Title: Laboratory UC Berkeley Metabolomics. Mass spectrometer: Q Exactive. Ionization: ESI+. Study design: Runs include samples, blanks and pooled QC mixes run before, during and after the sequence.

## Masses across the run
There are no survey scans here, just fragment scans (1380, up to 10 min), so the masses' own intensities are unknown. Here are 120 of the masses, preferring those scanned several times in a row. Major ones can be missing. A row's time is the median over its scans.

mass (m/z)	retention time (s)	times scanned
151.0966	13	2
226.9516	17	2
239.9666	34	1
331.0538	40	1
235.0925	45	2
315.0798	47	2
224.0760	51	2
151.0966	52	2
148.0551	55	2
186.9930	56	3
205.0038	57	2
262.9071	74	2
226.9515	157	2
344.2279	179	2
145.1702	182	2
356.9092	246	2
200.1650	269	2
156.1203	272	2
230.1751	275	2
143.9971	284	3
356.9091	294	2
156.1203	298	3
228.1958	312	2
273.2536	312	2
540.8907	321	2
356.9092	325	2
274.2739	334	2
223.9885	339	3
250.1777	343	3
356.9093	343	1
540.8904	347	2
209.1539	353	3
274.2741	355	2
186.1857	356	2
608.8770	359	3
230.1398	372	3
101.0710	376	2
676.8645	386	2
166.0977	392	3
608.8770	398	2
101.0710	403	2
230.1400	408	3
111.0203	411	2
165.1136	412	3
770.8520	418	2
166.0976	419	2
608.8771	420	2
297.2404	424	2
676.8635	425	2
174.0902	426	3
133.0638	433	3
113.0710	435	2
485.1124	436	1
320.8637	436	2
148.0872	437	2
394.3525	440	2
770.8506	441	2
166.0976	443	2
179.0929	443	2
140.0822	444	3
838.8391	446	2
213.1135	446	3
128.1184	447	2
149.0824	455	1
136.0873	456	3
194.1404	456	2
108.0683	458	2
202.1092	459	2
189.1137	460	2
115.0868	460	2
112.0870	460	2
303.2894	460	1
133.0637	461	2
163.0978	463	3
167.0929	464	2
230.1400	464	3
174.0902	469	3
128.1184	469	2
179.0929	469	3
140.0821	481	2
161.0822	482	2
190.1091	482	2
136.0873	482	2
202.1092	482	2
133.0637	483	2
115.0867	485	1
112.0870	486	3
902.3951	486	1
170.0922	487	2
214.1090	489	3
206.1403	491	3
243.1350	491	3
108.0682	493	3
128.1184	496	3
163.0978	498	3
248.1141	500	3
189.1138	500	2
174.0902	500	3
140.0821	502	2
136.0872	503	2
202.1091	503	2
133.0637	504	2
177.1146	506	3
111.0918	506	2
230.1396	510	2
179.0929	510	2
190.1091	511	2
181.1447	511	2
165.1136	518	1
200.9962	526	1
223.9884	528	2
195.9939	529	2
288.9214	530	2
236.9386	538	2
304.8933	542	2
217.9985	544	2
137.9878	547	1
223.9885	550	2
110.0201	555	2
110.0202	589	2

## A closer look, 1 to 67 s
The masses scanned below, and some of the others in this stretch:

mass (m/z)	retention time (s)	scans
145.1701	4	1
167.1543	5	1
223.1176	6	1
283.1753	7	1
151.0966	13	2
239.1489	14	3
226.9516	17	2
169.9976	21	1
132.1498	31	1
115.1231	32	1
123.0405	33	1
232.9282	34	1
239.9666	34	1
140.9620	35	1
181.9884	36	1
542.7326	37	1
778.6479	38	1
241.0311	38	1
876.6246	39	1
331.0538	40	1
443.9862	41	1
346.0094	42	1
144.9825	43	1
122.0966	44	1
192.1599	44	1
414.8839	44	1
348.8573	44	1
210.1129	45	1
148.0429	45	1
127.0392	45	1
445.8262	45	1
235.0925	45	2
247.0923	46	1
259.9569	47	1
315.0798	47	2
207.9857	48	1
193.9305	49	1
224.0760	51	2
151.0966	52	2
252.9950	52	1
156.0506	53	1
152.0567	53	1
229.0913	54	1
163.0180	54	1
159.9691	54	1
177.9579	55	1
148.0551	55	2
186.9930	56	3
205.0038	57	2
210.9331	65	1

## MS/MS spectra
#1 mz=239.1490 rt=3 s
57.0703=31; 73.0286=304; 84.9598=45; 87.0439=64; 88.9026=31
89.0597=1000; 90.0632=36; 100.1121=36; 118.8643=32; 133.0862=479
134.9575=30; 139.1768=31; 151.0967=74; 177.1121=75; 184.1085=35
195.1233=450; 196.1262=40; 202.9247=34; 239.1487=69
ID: Composition C10H23O6+; not identified further. Confidence 1.00. Likely class: Organooxygen compounds. May be an in-source fragment.
Peak assignments:
  73.0286 C3H5O2+
  87.0439 C4H7O2+
  89.0597 C4H9O2+
  133.0862 C6H13O3+
  151.0967 C6H15O4+ (loss of C4H8O2)
  177.1121 C8H17O4+ (loss of C2H6O2)
  195.1233 C8H19O5+ (loss of C2H4O)
  239.1487 C10H23O6+ precursor

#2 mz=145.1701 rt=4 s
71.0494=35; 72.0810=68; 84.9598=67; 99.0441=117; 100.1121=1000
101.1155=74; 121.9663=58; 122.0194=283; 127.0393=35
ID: Ion C8H21N2+, likely [M+H]+ of C8H20N2; structure open. Confidence 0.96. Likely class: Organonitrogen compounds.
Peak assignments:
  72.0810 C4H10N+ (loss of C4H11N)
  100.1121 C6H14N+ (loss of C2H7N)

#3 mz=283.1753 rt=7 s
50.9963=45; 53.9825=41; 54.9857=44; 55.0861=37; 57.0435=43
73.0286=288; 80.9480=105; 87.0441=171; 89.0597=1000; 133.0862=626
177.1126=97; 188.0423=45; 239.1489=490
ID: Tentative: Hexaethylene glycol (C12H26O7, [M+H]+), OCCOCCOCCOCCOCCOCCO, or a close isomer. Belongs to Organooxygen compounds.
Peak assignments:
  87.0441 C4H7O2+
  89.0597 C4H9O2+
  133.0862 C6H13O3+
  177.1126 C8H17O4+
  239.1489 C10H23O6+ (loss of C2H4O)

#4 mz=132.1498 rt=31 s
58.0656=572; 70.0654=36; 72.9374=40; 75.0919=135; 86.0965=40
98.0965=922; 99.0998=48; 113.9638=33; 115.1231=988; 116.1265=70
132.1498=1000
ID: Composition C6H18N3+; not identified further. Confidence 1.00. Likely class: Organonitrogen compounds.
Peak assignments:
  58.0656 C3H8N+ (loss of C3H10N2)
  75.0919 C3H11N2+ (loss of C3H7N)
  86.0965 C5H12N+ (loss of CH6N2)
  115.1231 C6H15N2+ (loss of NH3)
  132.1498 C6H18N3+ precursor

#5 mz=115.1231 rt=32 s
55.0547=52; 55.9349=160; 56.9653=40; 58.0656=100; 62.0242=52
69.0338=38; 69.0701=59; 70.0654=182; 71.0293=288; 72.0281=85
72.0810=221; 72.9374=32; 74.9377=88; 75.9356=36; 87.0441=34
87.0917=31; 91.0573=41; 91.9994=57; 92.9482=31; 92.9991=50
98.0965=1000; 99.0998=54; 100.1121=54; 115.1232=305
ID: Ion C6H15N2+, likely [M+H]+ of C6H14N2; structure open. Confidence 0.90. Likely class: Organonitrogen compounds.
Possible structures for C6H14N2 [M+H]+ (probability):
  1,2-Cyclohexanediamine, NC1CCCCC1N 0.06
  2-Piperidinemethanamine, NCC1CCCCN1 0.04
  2,5-dimethylpiperazine, CC1CNC(C)CN1 0.03
  other 0.87
Peak assignments:
  55.0547 C4H7+ (loss of C2H8N2)
  58.0656 C3H8N+ (loss of C3H7N)
  69.0701 C5H9+ (loss of CH6N2)
  70.0654 C4H8N+ (loss of C2H7N)
  72.0810 C4H10N+ (loss of C2H5N)
  98.0965 C6H12N+ (loss of NH3)
  115.1232 C6H15N2+ precursor

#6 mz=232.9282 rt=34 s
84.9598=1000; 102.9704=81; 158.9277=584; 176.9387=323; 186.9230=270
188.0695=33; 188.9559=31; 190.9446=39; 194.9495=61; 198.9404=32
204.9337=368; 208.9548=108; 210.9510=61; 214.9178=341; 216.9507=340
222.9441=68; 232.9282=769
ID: Reads as inorganic or metal-containing ion. Confidence 0.80.

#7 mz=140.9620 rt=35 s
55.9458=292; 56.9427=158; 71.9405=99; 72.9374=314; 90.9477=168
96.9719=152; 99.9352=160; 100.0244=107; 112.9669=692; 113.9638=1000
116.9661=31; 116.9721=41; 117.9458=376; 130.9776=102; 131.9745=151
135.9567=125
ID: Reads as inorganic or metal-containing ion. Confidence 0.80.

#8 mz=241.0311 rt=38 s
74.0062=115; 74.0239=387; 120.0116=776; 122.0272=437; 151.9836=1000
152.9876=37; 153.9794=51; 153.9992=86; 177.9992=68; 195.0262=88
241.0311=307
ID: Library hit: Cystine; C6H12N2O4S2; [M+H]+; S(CC(N)C(=O)O)SCC(N)C(=O)O. (Carboxylic acids and derivatives).
Peak assignments:
  74.0062 C2H4NS+
  74.0239 C2H4NO2+
  120.0116 C3H6NO2S+
  122.0272 C3H8NO2S+
  151.9836 C3H6NO2S2+ (loss of C3H7NO2)
  153.9992 C3H8NO2S2+ (loss of C3H5NO2)
  177.9992 C5H8NO2S2+ (loss of CH5NO2)
  195.0262 C5H11N2O2S2+ (loss of CH2O2)
  241.0311 C6H13N2O4S2+ precursor

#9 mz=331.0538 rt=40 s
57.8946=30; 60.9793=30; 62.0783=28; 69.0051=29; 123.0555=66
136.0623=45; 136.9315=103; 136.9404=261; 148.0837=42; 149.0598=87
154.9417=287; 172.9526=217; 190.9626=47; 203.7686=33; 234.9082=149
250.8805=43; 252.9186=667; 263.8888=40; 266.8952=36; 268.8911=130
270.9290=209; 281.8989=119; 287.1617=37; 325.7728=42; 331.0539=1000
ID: Reads as inorganic or metal-containing ion. Confidence 0.65.

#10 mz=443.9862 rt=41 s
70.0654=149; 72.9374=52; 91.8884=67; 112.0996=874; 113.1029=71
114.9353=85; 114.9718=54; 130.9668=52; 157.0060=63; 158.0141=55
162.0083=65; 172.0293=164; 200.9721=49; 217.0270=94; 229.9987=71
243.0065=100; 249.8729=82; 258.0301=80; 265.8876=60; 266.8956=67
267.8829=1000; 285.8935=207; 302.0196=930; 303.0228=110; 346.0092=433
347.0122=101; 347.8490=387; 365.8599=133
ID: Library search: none. Formula: undetermined. Precursor loses H3PO4 to 346.0092. By mass alone: 70.0654 C4H8N+.

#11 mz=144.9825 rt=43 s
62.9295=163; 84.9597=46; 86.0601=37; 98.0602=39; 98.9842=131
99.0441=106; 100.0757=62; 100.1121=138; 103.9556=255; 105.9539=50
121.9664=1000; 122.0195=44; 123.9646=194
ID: Reads as inorganic or metal-containing ion. Confidence 0.80.

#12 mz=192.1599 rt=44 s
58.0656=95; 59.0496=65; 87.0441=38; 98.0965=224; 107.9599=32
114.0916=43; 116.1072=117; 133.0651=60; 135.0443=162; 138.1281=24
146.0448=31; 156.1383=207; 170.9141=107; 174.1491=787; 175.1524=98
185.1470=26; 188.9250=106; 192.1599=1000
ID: Tentative: Triisopropanolamine (C9H21NO3, [M+H]+), CC(O)CN(CC(C)O)CC(C)O, or a close isomer.
Peak assignments:
  59.0496 C3H7O+
  98.0965 C6H12N+
  114.0916 C6H12NO+
  116.1072 C6H14NO+ (loss of C3H8O2)
  138.1281 C9H16N+ (loss of 3 H2O)
  156.1383 C9H18NO+ (loss of 2 H2O)
  174.1491 C9H20NO2+ (loss of H2O)
  192.1599 C9H22NO3+ precursor

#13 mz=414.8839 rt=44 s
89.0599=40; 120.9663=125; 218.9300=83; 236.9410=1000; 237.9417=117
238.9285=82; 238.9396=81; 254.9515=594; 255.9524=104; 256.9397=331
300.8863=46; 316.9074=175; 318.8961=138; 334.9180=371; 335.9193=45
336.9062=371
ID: Reads as inorganic or metal-containing ion. Confidence 0.80.

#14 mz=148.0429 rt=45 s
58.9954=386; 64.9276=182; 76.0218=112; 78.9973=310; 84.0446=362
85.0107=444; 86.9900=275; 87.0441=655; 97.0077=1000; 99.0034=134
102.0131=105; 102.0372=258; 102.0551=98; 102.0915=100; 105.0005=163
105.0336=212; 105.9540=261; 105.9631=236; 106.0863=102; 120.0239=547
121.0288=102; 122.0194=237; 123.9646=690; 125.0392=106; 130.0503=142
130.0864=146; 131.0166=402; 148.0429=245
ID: Tentative composition C5H10NO2S+.

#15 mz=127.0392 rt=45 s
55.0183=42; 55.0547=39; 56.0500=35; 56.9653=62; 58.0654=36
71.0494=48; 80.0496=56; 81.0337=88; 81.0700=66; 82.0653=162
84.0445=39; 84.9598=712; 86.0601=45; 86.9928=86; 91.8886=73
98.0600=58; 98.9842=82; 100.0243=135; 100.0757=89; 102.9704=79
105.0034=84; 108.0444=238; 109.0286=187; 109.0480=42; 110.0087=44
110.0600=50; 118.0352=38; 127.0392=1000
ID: Composition C6H7O3+; not identified further.

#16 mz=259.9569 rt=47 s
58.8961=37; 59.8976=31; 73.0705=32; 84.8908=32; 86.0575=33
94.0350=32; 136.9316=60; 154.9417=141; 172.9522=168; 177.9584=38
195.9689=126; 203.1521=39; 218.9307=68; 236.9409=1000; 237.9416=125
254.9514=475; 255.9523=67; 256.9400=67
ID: Reads as inorganic or metal-containing ion. Confidence 0.80.

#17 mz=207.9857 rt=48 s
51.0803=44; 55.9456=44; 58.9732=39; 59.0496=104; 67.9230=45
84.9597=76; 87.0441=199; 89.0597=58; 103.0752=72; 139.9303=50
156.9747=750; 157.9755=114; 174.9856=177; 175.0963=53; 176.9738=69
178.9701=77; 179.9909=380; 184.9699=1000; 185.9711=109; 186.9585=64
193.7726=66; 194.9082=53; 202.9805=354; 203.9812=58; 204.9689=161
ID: Reads as inorganic or metal-containing ion. Confidence 0.80.

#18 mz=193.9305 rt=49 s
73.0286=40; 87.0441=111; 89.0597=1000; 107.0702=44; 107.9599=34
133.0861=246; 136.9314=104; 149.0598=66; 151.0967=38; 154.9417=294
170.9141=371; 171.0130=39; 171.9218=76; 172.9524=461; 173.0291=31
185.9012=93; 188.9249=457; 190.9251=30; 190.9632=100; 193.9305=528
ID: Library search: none. Formula: undetermined.

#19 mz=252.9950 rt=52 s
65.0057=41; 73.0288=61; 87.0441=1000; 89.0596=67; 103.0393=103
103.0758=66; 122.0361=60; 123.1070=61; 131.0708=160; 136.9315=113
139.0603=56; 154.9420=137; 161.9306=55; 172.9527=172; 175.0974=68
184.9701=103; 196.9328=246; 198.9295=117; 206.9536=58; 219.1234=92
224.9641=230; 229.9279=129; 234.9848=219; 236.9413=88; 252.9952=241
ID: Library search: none. Candidate ion formulas, none certain: C6H9N2O5S2+, score 0.26. Precursor loses H2O to 234.9848, C2H4 to 224.9641, C4H8 to 196.9328.

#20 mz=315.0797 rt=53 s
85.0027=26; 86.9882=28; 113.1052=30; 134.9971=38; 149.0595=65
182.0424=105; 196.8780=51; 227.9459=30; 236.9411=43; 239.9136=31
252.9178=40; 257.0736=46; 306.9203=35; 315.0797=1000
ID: Likely EDTA, O=C(O)CN(CCN(CC(=O)O)CC(=O)O)CC(=O)O (C10H16N2O8, [M+Na]+).

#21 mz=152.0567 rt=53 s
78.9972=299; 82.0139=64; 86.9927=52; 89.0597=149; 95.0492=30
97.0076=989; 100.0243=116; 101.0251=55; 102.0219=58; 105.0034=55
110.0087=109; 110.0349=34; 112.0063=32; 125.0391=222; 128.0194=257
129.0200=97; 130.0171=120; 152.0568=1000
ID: Tentative composition C5H6N5O+. A better scan would help confirm this. Some main peaks are unassigned, so the spectrum may be mixed.

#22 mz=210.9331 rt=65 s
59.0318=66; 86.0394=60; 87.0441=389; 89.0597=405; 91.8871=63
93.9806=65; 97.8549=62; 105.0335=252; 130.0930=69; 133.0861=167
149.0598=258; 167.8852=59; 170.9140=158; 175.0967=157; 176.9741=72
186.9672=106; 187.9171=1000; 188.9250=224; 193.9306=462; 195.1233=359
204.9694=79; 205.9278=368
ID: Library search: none. Formula: undetermined.

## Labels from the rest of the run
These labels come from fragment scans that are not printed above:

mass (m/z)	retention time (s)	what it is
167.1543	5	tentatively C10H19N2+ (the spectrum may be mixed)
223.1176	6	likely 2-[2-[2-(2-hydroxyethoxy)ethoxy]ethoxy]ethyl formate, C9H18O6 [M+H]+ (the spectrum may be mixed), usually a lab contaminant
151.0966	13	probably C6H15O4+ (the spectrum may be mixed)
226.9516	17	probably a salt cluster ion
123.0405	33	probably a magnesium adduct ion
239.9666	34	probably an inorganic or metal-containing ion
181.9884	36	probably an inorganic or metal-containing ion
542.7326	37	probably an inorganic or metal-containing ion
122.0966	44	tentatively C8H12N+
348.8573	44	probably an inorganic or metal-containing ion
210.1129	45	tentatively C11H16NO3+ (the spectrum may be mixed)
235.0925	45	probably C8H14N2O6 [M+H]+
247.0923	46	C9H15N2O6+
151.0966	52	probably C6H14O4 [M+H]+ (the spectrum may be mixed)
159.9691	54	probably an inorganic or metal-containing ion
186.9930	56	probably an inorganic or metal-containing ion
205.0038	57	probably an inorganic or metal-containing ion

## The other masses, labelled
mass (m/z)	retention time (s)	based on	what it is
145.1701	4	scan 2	probably C8H20N2 [M+H]+
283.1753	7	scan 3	tentatively Hexaethylene glycol or an isomer, C12H26O7 [M+H]+, usually a lab contaminant
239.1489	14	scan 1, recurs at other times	C10H23O6+ (perhaps background, or a peak's tail)
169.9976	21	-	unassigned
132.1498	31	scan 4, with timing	probably [M+NH4]+ of the molecule that gives 115.1231 (C6H14N2)
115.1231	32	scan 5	probably C6H14N2 [M+H]+
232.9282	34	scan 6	probably an inorganic or metal-containing ion
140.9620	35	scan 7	probably an inorganic or metal-containing ion
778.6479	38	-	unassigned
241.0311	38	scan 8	putatively Cystine, C6H12N2O4S2 [M+H]+
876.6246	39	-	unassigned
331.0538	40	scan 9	probably an inorganic or metal-containing ion
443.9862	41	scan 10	unassigned
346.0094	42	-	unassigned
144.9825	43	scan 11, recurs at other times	probably an inorganic or metal-containing ion (perhaps background, or a peak's tail)
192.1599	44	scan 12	tentatively Triisopropanolamine or an isomer, C9H21NO3 [M+H]+, usually a lab contaminant
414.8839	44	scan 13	probably an inorganic or metal-containing ion
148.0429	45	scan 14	tentatively C5H10NO2S+
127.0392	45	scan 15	probably C6H7O3+
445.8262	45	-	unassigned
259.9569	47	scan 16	probably an inorganic or metal-containing ion
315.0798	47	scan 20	likely EDTA, C10H16N2O8 [M+Na]+, usually a lab contaminant
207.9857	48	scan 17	probably an inorganic or metal-containing ion
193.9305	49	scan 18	unassigned
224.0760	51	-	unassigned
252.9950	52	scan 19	unassigned
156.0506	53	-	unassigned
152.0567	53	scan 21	tentatively C5H6N5O+ (the spectrum may be mixed)
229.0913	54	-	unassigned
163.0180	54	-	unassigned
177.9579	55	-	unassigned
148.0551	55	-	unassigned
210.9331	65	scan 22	unassigned

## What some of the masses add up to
- At 32 s, 2 masses probably come from one molecule, C6H14N2: 115.1231 [M+H]+ and 132.1498 [M+NH4]+.